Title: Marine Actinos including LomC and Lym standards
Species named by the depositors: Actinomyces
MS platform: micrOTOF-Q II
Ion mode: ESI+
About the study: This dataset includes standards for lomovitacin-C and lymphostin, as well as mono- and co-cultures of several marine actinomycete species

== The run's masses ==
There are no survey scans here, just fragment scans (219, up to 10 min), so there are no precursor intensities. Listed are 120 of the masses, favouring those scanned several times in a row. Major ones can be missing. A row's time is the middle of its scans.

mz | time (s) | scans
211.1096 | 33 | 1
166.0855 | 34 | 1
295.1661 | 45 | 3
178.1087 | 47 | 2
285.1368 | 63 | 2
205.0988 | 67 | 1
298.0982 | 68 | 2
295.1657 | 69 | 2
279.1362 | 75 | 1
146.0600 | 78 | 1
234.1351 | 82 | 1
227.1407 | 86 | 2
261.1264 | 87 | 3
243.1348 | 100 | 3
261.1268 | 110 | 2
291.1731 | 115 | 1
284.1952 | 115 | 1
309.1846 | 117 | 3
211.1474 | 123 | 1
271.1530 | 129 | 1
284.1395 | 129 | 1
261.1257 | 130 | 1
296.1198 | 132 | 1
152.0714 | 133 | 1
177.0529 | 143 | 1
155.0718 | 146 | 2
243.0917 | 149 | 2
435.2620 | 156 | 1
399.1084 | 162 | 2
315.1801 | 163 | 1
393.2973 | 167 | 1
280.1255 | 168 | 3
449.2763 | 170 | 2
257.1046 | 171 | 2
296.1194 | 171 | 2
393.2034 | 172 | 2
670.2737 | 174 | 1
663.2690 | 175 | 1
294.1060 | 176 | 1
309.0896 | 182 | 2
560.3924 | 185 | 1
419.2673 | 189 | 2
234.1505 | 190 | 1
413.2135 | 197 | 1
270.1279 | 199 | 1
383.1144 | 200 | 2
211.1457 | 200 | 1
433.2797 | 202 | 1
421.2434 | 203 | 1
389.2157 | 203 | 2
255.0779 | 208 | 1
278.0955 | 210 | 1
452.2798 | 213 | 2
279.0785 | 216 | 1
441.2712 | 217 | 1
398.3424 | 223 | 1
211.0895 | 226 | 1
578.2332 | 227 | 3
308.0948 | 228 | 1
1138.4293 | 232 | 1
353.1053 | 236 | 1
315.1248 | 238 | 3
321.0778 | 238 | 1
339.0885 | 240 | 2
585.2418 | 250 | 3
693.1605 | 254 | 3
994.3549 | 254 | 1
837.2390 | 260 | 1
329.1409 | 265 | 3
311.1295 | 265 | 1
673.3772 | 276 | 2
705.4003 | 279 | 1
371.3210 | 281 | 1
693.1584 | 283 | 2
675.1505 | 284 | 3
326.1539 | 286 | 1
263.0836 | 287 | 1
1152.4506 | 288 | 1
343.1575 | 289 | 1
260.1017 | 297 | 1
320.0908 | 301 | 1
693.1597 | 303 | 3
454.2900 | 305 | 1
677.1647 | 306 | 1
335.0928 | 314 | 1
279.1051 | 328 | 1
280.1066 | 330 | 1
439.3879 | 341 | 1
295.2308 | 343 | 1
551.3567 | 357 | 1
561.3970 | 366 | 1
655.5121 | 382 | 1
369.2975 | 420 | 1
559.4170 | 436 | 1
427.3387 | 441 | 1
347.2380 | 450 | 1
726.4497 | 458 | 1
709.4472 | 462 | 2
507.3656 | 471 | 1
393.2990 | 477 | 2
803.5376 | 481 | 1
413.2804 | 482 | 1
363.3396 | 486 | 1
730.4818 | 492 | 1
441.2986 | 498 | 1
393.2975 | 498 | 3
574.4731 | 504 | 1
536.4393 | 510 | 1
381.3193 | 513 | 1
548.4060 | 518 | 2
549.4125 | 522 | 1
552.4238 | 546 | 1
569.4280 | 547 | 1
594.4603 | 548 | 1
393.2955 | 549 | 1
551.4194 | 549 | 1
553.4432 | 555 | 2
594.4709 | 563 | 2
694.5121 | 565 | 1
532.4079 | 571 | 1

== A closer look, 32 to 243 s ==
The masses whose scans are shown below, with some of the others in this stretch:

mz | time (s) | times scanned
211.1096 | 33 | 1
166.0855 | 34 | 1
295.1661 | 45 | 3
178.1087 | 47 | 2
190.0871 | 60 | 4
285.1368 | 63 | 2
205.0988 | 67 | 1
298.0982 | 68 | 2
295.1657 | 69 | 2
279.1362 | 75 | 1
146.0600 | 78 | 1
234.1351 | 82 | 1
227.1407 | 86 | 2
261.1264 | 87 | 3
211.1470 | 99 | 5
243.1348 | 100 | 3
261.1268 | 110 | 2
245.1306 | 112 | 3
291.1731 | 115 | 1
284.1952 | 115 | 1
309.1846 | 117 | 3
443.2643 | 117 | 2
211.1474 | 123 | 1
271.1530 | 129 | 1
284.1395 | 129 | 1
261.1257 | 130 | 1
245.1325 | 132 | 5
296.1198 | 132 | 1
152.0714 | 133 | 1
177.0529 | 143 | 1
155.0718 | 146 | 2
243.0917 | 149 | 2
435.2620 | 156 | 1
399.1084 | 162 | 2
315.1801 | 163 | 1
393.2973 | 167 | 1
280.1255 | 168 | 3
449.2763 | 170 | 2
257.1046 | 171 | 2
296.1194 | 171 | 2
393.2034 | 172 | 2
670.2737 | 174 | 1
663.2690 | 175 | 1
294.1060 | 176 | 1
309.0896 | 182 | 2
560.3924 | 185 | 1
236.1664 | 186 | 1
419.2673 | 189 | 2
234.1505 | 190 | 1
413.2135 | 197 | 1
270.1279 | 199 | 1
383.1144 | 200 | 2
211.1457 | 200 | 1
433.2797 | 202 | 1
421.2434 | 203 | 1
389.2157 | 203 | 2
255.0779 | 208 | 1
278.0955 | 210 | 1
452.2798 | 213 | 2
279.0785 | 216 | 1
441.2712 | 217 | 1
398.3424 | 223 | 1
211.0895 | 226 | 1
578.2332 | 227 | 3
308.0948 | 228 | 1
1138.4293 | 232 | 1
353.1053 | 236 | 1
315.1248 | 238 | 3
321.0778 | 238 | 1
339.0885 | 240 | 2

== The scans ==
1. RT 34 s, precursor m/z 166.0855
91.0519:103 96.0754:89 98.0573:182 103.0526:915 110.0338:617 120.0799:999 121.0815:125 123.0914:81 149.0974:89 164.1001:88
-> Best structure, with high confidence: Phenylalanine, NC(Cc1ccccc1)C(=O)O (C9H11NO2, [M+H]+). Likely class: Carboxylic acids and derivatives.
Candidates for C9H11NO2 [M+H]+, with the chance of each: Phenylalanine, NC(Cc1ccccc1)C(=O)O: 0.92; other: 0.08
Peak formulas, by exact mass: 103.0526: C8H7+ loss of CH5NO2; 120.0799: C8H10N+ phenylalanine immonium

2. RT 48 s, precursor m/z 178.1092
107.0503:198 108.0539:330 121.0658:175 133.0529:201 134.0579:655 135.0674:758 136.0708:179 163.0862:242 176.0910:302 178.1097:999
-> C8H12N5+; most likely C8H11N5 as [M+H]+. No structure assigned.
Candidates for C8H11N5 [M+H]+, with the chance of each: N,N,9-trimethylpurin-6-amine, CN(C)c1ncnc2c1ncn2C: 0.15; other: 0.85
Peak formulas, by exact mass: 108.0539: C5H6N3+ loss of C3H6N2; 133.0529: C6H5N4+ loss of C2H7N; 135.0674: C6H7N4+ loss of C2H5N; 178.1097: C8H12N5+ precursor

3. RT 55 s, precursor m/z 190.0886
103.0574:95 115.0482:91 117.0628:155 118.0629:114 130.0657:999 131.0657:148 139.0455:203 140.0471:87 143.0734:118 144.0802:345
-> C11H12NO2+; most likely C11H11NO2 as [M+H]+. No structure assigned.
Peak formulas, by exact mass: 130.0657: C9H8N+ loss of C2H4O2; 144.0802: C10H10N+ loss of CH2O2

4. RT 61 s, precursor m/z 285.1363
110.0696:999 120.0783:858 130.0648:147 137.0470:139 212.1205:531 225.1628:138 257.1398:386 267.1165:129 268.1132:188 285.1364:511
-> Ion formula C15H17N4O2+; adduct and structure open. Likely class: Carboxylic acids and derivatives.
Candidates, with the chance of each: CYCLO(-HIS-PHE), O=C1NC(Cc2cnc[nH]2)C(=O)NC1Cc1ccccc1 as [M+H]+: 0.49; Phe-his, NC(Cc1ccccc1)C(=O)NC(Cc1cnc[nH]1)C(=O)O as [M+H-H2O]+: 0.14; other: 0.37
Peak formulas, by exact mass: 110.0696: C5H8N3+ loss of C10H9NO2; 120.0783: C3H10N3O2+ loss of C12H7N; 130.0648: C9H8N+ loss of C6H9N3O2; 137.0470: C5H5N4O+ loss of C10H12O; 257.1398: C14H17N4O+ loss of CO; 285.1364: C15H17N4O2+ precursor

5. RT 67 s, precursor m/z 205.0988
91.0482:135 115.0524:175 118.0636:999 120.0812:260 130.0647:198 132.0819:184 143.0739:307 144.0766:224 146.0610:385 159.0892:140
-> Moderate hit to Tryptophan, O=C(O)C(N)Cc1c[nH]c2ccccc12; C11H12N2O2 as [M+H]+. The formula is firmer than the structure.
Peak formulas, by exact mass: 118.0636: C8H8N+ loss of C3H5NO2; 130.0647: C9H8N+ loss of C2H5NO2; 132.0819: C9H10N+ loss of C2H3NO2; 146.0610: C9H8NO+ loss of C2H5NO

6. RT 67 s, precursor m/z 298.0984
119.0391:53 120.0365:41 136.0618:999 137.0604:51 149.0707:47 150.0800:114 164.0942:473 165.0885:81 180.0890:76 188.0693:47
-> C11H16N5O3S+; most likely C11H15N5O3S as [M+H]+. No structure assigned.
Peak formulas, by exact mass: 136.0618: C5H6N5+ loss of C6H10O3S; 137.0604: C8H9O2+ loss of C3H7N5OS; 149.0707: C8H9N2O+ loss of C3H7N3O2S; 164.0942: C7H10N5+ loss of C4H6O3S; 180.0890: C7H10N5O+ loss of C4H6O2S

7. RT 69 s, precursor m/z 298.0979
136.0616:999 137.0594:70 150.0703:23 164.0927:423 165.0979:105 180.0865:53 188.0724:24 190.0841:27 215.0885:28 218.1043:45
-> C11H16N5O3S+; most likely C11H15N5O3S as [M+H]+. No structure assigned. A better scan would help confirm this.
Peak formulas, by exact mass: 136.0616: C5H6N5+ loss of C6H10O3S; 137.0594: C8H9O2+ loss of C3H7N5OS; 164.0927: C7H10N5+ loss of C4H6O3S; 180.0865: C7H10N5O+ loss of C4H6O2S; 218.1043: C10H12N5O+ loss of CH4O2S

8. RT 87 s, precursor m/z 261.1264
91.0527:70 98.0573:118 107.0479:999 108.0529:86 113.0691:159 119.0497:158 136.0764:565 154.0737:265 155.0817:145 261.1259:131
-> [M+H]+ of C14H16N2O3: cyclo(tyrosyl-prolyl), O=C1NC(Cc2ccc(O)cc2)C(=O)N2CCCC12, or an isomer much like it. Likely class: Carboxylic acids and derivatives.
Peak formulas, by exact mass: 91.0527: C7H7+ loss of C7H10N2O3; 107.0479: C7H7O+ loss of C7H10N2O2; 119.0497: C8H7O+ loss of C6H10N2O2; 136.0764: C8H10NO+ loss of C6H7NO2; 155.0817: C7H11N2O2+ loss of C7H6O; 261.1259: C14H17N2O3+ precursor

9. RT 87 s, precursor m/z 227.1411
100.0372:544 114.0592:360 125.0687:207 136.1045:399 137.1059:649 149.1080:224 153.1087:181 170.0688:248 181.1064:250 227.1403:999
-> Ion formula C11H19N2O3+; adduct and structure open. A better scan would help confirm this. Some main peaks are unassigned, so the spectrum may be mixed.

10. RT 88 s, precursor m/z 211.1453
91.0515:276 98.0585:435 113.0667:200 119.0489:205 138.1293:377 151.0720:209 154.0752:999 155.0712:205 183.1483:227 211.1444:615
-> Tentatively Cyclo(proline-leucine), CC(C)CC1NC(=O)C2CCCN2C1=O or a related isomer (C11H18N2O2, [M+H]+). Likely class: Carboxylic acids and derivatives.
Peak formulas, by exact mass: 91.0515: C2H7N2O2+ loss of C9H12; 98.0585: C5H8NO+ loss of C6H11NO; 119.0489: C8H7O+; 138.1293: C9H16N+ loss of C2H3NO2; 183.1483: C10H19N2O+ loss of CO; 211.1444: C11H19N2O2+ precursor

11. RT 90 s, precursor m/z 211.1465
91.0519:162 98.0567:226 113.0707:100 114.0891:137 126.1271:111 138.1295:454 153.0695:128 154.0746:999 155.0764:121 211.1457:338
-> Tentatively Cyclo(proline-leucine), CC(C)CC1NC(=O)C2CCCN2C1=O or a related isomer (C11H18N2O2, [M+H]+).
Peak formulas, by exact mass: 91.0519: C2H7N2O2+ loss of C9H12; 113.0707: C5H9N2O+ loss of C6H10O; 126.1271: C8H16N+ loss of C3H3NO2; 138.1295: C9H16N+ loss of C2H3NO2; 211.1457: C11H19N2O2+ precursor

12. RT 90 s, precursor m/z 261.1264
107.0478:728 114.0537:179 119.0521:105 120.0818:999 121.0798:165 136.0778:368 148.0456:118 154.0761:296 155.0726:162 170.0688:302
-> C14H17N2O3+; most likely C14H16N2O3 as [M+H]+. No structure assigned. Likely class: Carboxylic acids and derivatives.
Candidates for C14H16N2O3 [M+H]+, with the chance of each: cyclo(tyrosyl-prolyl), O=C1NC(Cc2ccc(O)cc2)C(=O)N2CCCC12: 0.36; other: 0.64
Peak formulas, by exact mass: 107.0478: C7H7O+ loss of C7H10N2O2; 114.0537: C5H8NO2+ loss of C9H9NO; 120.0818: C8H10N+ loss of C6H7NO3

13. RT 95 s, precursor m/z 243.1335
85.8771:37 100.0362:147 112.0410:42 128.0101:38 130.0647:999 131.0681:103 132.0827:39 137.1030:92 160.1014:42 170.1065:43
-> Tentatively UNII-73HDP58ZFK, CC(=O)N(O)CCCCCN1C(=O)CCC1=O or a related isomer (C11H18N2O4, [M+H]+). A better scan would help confirm this.
Candidates for C11H18N2O4 [M+H]+, with the chance of each: UNII-73HDP58ZFK, CC(=O)N(O)CCCCCN1C(=O)CCC1=O: 0.36; other: 0.64
Peak formulas, by exact mass: 112.0410: C5H6NO2+ loss of C6H13NO2; 130.0647: C9H8N+

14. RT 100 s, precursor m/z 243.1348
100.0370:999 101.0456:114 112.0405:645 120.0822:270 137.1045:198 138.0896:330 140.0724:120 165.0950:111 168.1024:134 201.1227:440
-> Ion formula C11H19N2O4+; adduct and structure open.
Peak formulas, by exact mass: 112.0405: C5H6NO2+ loss of C6H13NO2; 120.0822: C8H10N+ loss of C3H9NO4; 138.0896: C8H12NO+ loss of C3H7NO3; 140.0724: C7H10NO2+ loss of C4H9NO2; 168.1024: C9H14NO2+ loss of C2H5NO2; 201.1227: C9H17N2O3+ loss of C2H2O

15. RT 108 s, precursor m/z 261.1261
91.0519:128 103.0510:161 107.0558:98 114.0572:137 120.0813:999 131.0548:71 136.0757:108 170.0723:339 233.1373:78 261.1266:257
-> C14H17N2O3+; most likely C14H16N2O3 as [M+H]+. No structure assigned. Likely class: Carboxylic acids and derivatives.
Peak formulas, by exact mass: 91.0519: C2H7N2O2+ loss of C12H10O; 103.0510: C3H7N2O2+ loss of C11H10O; 120.0813: C8H10N+ loss of C6H7NO3; 136.0757: C8H10NO+ loss of C6H7NO2; 261.1266: C14H17N2O3+ precursor

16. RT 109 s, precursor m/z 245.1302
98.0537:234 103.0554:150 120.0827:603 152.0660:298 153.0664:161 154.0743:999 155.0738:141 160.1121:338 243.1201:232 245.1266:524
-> C14H17N2O2+; most likely C14H16N2O2 as [M+H]+. No structure assigned.
Candidates for C14H16N2O2 [M+H]+, with the chance of each: cyclo(L-Phe-D-Pro), O=C1NC(Cc2ccccc2)C(=O)N2CCCC12: 0.26; other: 0.74
Peak formulas, by exact mass: 103.0554: C8H7+ loss of C6H10N2O2; 120.0827: C8H10N+ loss of C6H7NO2; 153.0664: C7H9N2O2+ loss of C7H8; 160.1121: C11H14N+ loss of C3H3NO2

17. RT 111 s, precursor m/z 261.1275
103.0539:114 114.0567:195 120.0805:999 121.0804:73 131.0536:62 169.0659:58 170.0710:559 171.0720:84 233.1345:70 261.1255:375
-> Tentatively cyclo(Phe-4-Hyp), O=C1C(Cc2ccccc2)N=C(O)C2CC(O)CN12 (C14H16N2O3, [M+H]+). Likely class: Carboxylic acids and derivatives.
Candidates for C14H16N2O3 [M+H]+, with the chance of each: cyclo(Phe-4-Hyp), O=C1C(Cc2ccccc2)N=C(O)C2CC(O)CN12: 0.66; cyclo(-L-Phe-D-6-Hyp), O=C1C(Cc2ccccc2)N=C(O)C2(O)CCCN12: 0.10; other: 0.24
Peak formulas, by exact mass: 103.0539: C8H7+ loss of C6H10N2O3; 114.0567: C5H8NO2+ loss of C9H9NO; 120.0805: C8H10N+ loss of C6H7NO3; 169.0659: C12H9O+ loss of C2H8N2O2; 261.1255: C14H17N2O3+ precursor

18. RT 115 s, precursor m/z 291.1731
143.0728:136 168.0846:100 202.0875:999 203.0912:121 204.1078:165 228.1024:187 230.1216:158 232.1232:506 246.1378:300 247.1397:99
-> Best ion formula, uncertain: C16H23N2O3+.
Peak formulas, by exact mass: 202.0875: C12H12NO2+ loss of C4H11NO; 228.1024: C14H14NO2+

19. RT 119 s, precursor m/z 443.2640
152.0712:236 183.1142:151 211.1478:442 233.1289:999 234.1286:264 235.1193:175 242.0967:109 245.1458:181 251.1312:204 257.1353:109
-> Tentatively Cyclo(proline-leucine), CC(C)CC1NC(=O)C2CCCN2C1=O or a related isomer (C11H18N2O2, [2M+Na]+). Another ion of the same compound would help confirm this.
Peak formulas, by exact mass: 152.0712: C8H10NO2+; 234.1286: C17H16N+; 245.1458: C9H22N2NaO4+ loss of C13H14N2

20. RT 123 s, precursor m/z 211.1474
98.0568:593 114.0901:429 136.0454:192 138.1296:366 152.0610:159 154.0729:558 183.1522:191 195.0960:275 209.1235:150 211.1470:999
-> Best ion formula, uncertain: C11H19N2O2+.

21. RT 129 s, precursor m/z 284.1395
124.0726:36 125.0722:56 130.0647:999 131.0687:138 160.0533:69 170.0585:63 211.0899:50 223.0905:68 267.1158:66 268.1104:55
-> C16H17N3O2, [M+H]+: cyclo(L-Trp-L-Pro) or an isomer (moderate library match). C1(=O)NC(Cc2c[nH]c3ccccc23)C(=O)N2CCCC12. Class: Carboxylic acids and derivatives.
Peak formulas, by exact mass: 125.0722: C6H9N2O+ loss of C10H9NO; 130.0647: C9H8N+ loss of C7H10N2O2; 170.0585: C11H8NO+ loss of C5H10N2O

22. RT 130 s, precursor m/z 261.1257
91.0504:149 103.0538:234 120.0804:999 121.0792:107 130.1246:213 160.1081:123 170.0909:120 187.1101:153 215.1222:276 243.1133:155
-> C14H17N2O3+; most likely C14H16N2O3 as [M+H]+. No structure assigned. Likely class: Carboxylic acids and derivatives.
Peak formulas, by exact mass: 91.0504: C2H7N2O2+ loss of C12H10O; 103.0538: C8H7+ loss of C6H10N2O3; 120.0804: C8H10N+ loss of C6H7NO3; 243.1133: C14H15N2O2+ loss of H2O

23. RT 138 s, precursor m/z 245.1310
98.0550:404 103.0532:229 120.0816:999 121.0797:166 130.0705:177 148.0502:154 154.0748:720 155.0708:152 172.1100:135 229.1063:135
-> C14H17N2O2+; most likely C14H16N2O2 as [M+H]+. No structure assigned.
Candidates for C14H16N2O2 [M+H]+, with the chance of each: cyclo(L-Phe-D-Pro), O=C1NC(Cc2ccccc2)C(=O)N2CCCC12: 0.26; other: 0.74
Peak formulas, by exact mass: 103.0532: C8H7+ loss of C6H10N2O2; 120.0816: C8H10N+ loss of C6H7NO2

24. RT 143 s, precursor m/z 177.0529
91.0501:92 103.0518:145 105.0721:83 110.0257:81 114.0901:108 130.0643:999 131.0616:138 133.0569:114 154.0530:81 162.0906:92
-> Ion formula C8H10NaO3+; adduct and structure open. Another ion of the same compound would help confirm this.

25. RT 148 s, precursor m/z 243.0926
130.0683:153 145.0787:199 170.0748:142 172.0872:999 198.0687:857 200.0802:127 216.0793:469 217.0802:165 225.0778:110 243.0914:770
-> Precursor loses HCN to 216.0793, CH3NO to 198.0687.

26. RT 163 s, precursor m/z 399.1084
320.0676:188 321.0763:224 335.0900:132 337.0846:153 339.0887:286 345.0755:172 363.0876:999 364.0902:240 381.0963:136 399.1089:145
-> Best ion formula, uncertain: C21H19O8+.
Peak formulas, by exact mass: 321.0763: C19H13O5+ loss of C2H6O3; 335.0900: C20H15O5+ loss of CH2O2 + H2O; 339.0887: C19H15O6+ loss of C2H4O2; 345.0755: C21H13O5+ loss of 3 H2O; 363.0876: C21H15O6+ loss of 2 H2O; 381.0963: C21H17O7+ loss of H2O; 399.1089: C21H19O8+ precursor

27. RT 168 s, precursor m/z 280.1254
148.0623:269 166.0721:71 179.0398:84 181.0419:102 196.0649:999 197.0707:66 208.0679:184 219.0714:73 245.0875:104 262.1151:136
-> C12H18N5OS+; most likely C12H17N5OS as [M+H]+. No structure assigned.
Candidates for C12H17N5OS [M+H]+, with the chance of each: CSc1nc(NCC=C(C)CO)c2c(ncn2C)n1: 0.15; other: 0.85
Peak formulas, by exact mass: 148.0623: C6H6N5+ loss of C6H12OS; 166.0721: C6H8N5O+ loss of C6H10S; 179.0398: C7H7N4S+ loss of C5H11NO; 196.0649: C7H10N5S+ loss of C5H8O; 219.0714: C10H11N4S+ loss of C2H7NO; 245.0875: C12H13N4S+ loss of H2O + NH3; 262.1151: C12H16N5S+ loss of H2O

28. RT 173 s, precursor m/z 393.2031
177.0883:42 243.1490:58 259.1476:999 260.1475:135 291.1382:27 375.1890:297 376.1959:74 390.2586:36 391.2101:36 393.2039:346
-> C20H29N2O6+; most likely C20H28N2O6 as [M+H]+. No structure assigned. Some main peaks are unassigned, so the spectrum may be mixed.

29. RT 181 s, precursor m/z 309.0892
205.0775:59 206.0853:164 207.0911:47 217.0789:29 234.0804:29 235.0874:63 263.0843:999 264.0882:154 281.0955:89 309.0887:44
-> [M+H]+ of C17H12N2O4, probably Flazin, O=C(O)c1cc2c([nH]c3ccccc32)c(-c2ccc(CO)o2)n1. Likely class: Harmala alkaloids.
Candidates for C17H12N2O4 [M+H]+, with the chance of each: Flazin, O=C(O)c1cc2c([nH]c3ccccc32)c(-c2ccc(CO)o2)n1: 0.81; other: 0.19
Peak formulas, by exact mass: 205.0775: C14H9N2+ loss of C3H4O4; 235.0874: C15H11N2O+ loss of C2H2O3; 263.0843: C16H11N2O2+ loss of CH2O2; 281.0955: C16H13N2O3+ loss of CO; 309.0887: C17H13N2O4+ precursor

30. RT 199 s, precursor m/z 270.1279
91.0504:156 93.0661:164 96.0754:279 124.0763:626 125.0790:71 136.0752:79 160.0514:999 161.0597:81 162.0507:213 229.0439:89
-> Best ion formula, uncertain: C14H21ClNO2+.
Candidates for C14H20ClNO2 [M+H]+, with the chance of each: CC1=C(CCCl)C(=O)NC1C(O)C1C=CCCC1: 0.39; other: 0.61
Peak formulas, by exact mass: 124.0763: C7H10NO+ loss of C7H11ClO; 136.0752: C8H10NO+ loss of C6H11ClO; 160.0514: C7H11ClNO+ loss of C7H10O

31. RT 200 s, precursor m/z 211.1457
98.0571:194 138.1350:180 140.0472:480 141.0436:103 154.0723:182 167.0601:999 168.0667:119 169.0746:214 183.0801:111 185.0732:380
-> C11H19N2O2+; most likely C11H18N2O2 as [M+H]+. No structure assigned. Some main peaks are unassigned, so the spectrum may be mixed.

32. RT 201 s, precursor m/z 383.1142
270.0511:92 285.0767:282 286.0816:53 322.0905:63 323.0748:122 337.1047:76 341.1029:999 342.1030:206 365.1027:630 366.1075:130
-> C21H19O7+; most likely C21H18O7 as [M+H]+. No structure assigned.
Peak formulas, by exact mass: 285.0767: C16H13O5+ loss of C5H6O2; 337.1047: C20H17O5+ loss of CH2O2; 341.1029: C19H17O6+ loss of C2H2O; 365.1027: C21H17O6+ loss of H2O

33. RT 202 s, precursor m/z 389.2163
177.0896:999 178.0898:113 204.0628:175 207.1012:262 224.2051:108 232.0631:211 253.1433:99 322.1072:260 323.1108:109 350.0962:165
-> C15H29N6O6+; most likely C15H28N6O6 as [M+H]+. No structure assigned. A better scan would help confirm this.
Candidates for C15H28N6O6 [M+H]+, with the chance of each: COCN(COC)c1nc(N(COC)COC)nc(N2COC(C)OC2)n1: 0.09; COCN(COC)c1nc(N(COC)COC)nc(N(COC)C(C)=O)n1 (in silico): 0.03; other: 0.88
Peak formulas, by exact mass: 204.0628: C6H10N3O5+ loss of C9H19N3O

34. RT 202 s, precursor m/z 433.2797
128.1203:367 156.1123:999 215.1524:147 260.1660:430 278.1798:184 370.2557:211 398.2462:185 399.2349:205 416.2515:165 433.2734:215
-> Precursor loses NH3 to 416.2515.

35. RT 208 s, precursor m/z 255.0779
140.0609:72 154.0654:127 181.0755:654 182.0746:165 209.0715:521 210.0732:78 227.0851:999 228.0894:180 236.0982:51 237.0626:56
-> C14H11N2O3+; most likely C14H10N2O3 as [M+H]+. No structure assigned.
Candidates for C14H10N2O3 [M+H]+, with the chance of each: 9H-Pyrido(3,4-b)indole-3-carboxylic acid, 1-acetyl-, CC(=O)c1nc(C(=O)O)cc2c1[nH]c1ccccc12: 0.15; O=C(O)c1cc2c([nH]c3ccccc32)c(C=CO)n1 (in silico): 0.10; other: 0.75
Peak formulas, by exact mass: 154.0654: C11H8N+ loss of C3H3NO3; 181.0755: C12H9N2+ loss of C2H2O3; 209.0715: C13H9N2O+ loss of CH2O2

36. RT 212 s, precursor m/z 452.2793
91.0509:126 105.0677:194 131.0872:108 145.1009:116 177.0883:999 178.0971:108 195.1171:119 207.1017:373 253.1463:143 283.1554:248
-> Candidate ion formulas, none certain: C23H38N3O6+ 0.19.

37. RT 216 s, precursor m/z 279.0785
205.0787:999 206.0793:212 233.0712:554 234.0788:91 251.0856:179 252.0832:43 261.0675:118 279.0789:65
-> C16H11N2O3+; most likely C16H10N2O3 as [M+H]+. No structure assigned.
Candidates for C16H10N2O3 [M+H]+, with the chance of each: 1-(furan-3-yl)-9H-pyrido[3,4-b]indole-3-carboxylic acid, O=C(O)c1cc2c([nH]c3ccccc32)c(-c2ccoc2)n1: 0.17; Dehydroxymethylflazine, O=C(O)c1cc2c([nH]c3ccccc32)c(-c2ccco2)n1: 0.15; other: 0.68
Peak formulas, by exact mass: 205.0787: C14H9N2+ loss of C2H2O3; 233.0712: C15H9N2O+ loss of CH2O2; 261.0675: C16H9N2O2+ loss of H2O; 279.0789: C16H11N2O3+ precursor

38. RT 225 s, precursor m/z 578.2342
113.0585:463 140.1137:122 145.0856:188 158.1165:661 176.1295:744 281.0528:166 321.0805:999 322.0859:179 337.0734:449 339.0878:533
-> Unknown.

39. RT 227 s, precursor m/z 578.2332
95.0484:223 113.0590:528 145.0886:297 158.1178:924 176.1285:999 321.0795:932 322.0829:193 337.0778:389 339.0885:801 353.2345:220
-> Unassigned.

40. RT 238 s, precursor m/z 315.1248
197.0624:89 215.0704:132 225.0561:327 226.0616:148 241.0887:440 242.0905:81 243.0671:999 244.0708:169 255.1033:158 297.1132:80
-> Level 3: related to the [M+H]+ ion of Metamycin A, CC(=O)C1c2cc3cccc(O)c3c(O)c2C(=O)CC1(O)C(C)C, with -CH2 (-14.0157 Da). That gives C18H18O5 ([M+H]+). The link is tentative.
Peak formulas, by exact mass: 215.0704: C13H11O3+ loss of C5H8O2; 225.0561: C14H9O3+ loss of C4H10O2; 241.0887: C15H13O3+ loss of C3H6O2; 243.0671: C14H11O4+ loss of C4H8O; 255.1033: C16H15O3+ loss of C2H4O2; 297.1132: C18H17O4+ loss of H2O

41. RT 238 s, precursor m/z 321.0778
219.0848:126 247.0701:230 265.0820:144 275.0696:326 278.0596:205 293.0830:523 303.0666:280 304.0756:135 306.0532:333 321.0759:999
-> Ion formula C19H13O5+; adduct and structure open. Another ion of the same compound would help confirm this.
Peak formulas, by exact mass: 275.0696: C18H11O3+ loss of CH2O2; 293.0830: C18H13O4+ loss of CO; 303.0666: C19H11O4+ loss of H2O; 321.0759: C19H13O5+ precursor

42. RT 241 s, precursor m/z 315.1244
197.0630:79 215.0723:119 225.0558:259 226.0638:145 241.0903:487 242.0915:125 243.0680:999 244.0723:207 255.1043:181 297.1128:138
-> C18H19O5+; most likely C18H18O5 as [M+H]+. No structure assigned.
Candidates for C18H18O5 [M+H]+, with the chance of each: CCC1(O)CC(=O)c2c(cc3cccc(O)c3c2O)C1C(C)=O: 0.18; other: 0.82
Peak formulas, by exact mass: 215.0723: C13H11O3+ loss of C5H8O2; 225.0558: C14H9O3+ loss of C4H10O2; 243.0680: C14H11O4+ loss of C4H8O; 255.1043: C16H15O3+ loss of C2H4O2; 297.1128: C18H17O4+ loss of H2O

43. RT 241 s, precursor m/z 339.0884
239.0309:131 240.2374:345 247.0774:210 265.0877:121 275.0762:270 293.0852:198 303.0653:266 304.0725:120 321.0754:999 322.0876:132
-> C19H15O6+; most likely C19H14O6 as [M+H]+. No structure assigned.
Peak formulas, by exact mass: 247.0774: C17H11O2+ loss of C2H4O4; 265.0877: C17H13O3+ loss of C2H2O3; 303.0653: C19H11O4+ loss of 2 H2O; 321.0754: C19H13O5+ loss of H2O

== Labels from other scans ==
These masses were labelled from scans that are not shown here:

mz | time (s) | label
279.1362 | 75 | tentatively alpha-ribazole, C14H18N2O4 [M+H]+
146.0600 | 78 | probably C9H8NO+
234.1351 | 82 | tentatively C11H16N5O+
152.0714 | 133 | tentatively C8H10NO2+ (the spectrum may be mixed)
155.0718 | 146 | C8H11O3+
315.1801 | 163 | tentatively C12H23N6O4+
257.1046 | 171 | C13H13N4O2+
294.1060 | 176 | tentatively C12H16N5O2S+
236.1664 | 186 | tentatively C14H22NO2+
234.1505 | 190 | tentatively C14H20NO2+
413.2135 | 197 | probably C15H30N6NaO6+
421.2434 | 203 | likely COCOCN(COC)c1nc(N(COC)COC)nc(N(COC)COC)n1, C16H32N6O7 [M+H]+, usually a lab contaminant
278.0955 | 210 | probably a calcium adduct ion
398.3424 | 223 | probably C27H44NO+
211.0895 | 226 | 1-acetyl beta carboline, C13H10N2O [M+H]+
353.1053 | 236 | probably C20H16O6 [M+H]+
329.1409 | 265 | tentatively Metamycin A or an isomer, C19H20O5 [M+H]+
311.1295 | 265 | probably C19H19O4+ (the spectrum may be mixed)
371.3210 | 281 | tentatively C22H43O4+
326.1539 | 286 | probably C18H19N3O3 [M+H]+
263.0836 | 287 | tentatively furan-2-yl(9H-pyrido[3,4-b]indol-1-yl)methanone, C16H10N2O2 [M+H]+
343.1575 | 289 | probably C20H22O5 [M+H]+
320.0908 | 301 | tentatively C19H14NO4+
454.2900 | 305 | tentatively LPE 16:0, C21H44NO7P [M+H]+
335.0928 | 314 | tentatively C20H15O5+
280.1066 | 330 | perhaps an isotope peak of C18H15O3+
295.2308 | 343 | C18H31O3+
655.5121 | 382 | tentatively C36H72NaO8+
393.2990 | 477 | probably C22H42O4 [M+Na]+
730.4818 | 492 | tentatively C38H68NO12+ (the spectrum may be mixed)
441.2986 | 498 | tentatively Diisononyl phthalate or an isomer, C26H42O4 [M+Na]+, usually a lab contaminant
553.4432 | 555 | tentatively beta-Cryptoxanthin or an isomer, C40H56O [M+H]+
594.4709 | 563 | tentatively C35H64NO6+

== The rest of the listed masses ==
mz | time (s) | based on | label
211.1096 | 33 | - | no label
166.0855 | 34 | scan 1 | Phenylalanine, C9H11NO2 [M+H]+
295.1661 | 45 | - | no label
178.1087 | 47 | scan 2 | probably C8H11N5 [M+H]+
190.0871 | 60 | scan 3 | probably C11H11NO2 [M+H]+
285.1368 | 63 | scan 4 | C15H17N4O2+
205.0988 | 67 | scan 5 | tentatively Tryptophan or an isomer, C11H12N2O2 [M+H]+
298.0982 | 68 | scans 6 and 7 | probably C11H15N5O3S [M+H]+
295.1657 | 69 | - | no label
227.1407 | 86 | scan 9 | probably C11H19N2O3+ (the spectrum may be mixed)
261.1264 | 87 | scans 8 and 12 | cyclo(tyrosyl-prolyl) or an isomer, C14H16N2O3 [M+H]+
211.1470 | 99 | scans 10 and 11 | tentatively Cyclo(proline-leucine) or an isomer, C11H18N2O2 [M+H]+
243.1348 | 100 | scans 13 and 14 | tentatively UNII-73HDP58ZFK or an isomer, C11H18N2O4 [M+H]+
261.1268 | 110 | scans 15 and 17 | tentatively cyclo(Phe-4-Hyp), C14H16N2O3 [M+H]+
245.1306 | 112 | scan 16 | probably C14H16N2O2 [M+H]+
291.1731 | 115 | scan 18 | tentatively C16H23N2O3+
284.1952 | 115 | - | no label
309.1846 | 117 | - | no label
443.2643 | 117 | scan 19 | tentatively Cyclo(proline-leucine) or an isomer, C11H18N2O2 [2M+Na]+
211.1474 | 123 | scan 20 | tentatively C11H19N2O2+
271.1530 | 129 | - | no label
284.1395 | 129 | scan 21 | tentatively cyclo(L-Trp-L-Pro) or an isomer, C16H17N3O2 [M+H]+
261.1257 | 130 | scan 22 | probably C14H16N2O3 [M+H]+
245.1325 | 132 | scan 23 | probably C14H16N2O2 [M+H]+
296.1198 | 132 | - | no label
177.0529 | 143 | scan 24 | probably C8H10NaO3+
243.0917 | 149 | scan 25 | no label
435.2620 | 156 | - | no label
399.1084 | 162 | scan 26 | tentatively C21H19O8+
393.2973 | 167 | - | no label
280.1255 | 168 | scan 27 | probably C12H17N5OS [M+H]+
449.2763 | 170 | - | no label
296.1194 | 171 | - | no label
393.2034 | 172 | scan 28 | probably C20H28N2O6 [M+H]+ (the spectrum may be mixed)
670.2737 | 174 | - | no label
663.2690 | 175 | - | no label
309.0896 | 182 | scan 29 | likely Flazin, C17H12N2O4 [M+H]+
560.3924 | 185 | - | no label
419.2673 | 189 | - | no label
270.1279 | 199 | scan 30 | tentatively C14H21ClNO2+
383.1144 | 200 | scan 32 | probably C21H18O7 [M+H]+
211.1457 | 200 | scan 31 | probably C11H18N2O2 [M+H]+ (the spectrum may be mixed)
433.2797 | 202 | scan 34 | no label
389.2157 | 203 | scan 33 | probably C15H28N6O6 [M+H]+
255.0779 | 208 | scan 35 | probably C14H10N2O3 [M+H]+
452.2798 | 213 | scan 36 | no label
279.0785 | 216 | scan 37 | probably C16H10N2O3 [M+H]+
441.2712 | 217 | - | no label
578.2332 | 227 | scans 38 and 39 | no label
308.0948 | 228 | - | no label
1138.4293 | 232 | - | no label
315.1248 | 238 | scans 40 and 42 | probably C18H18O5 [M+H]+
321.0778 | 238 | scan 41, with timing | probably [M+H-H2O]+ of the molecule that gives 339.0885 (C19H14O6)
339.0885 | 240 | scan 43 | probably C19H14O6 [M+H]+
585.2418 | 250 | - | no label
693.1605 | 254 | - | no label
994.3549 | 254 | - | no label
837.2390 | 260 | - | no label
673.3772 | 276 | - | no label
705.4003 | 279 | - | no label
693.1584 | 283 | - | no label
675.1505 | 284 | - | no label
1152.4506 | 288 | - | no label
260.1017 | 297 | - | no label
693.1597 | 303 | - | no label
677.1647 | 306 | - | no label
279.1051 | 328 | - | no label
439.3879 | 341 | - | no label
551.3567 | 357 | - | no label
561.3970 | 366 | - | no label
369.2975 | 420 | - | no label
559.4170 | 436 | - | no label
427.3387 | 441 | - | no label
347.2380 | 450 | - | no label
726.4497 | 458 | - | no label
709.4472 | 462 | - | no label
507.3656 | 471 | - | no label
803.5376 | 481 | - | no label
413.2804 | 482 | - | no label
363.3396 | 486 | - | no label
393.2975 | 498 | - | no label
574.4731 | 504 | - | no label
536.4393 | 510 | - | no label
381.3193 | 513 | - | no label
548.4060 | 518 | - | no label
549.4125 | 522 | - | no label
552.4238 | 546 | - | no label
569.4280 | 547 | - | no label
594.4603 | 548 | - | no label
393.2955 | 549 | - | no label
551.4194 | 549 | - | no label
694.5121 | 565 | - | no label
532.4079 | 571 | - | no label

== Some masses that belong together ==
- At 240 s, 2 masses probably come from one molecule, C19H14O6: 339.0885 [M+H]+ and 321.0778 [M+H-H2O]+.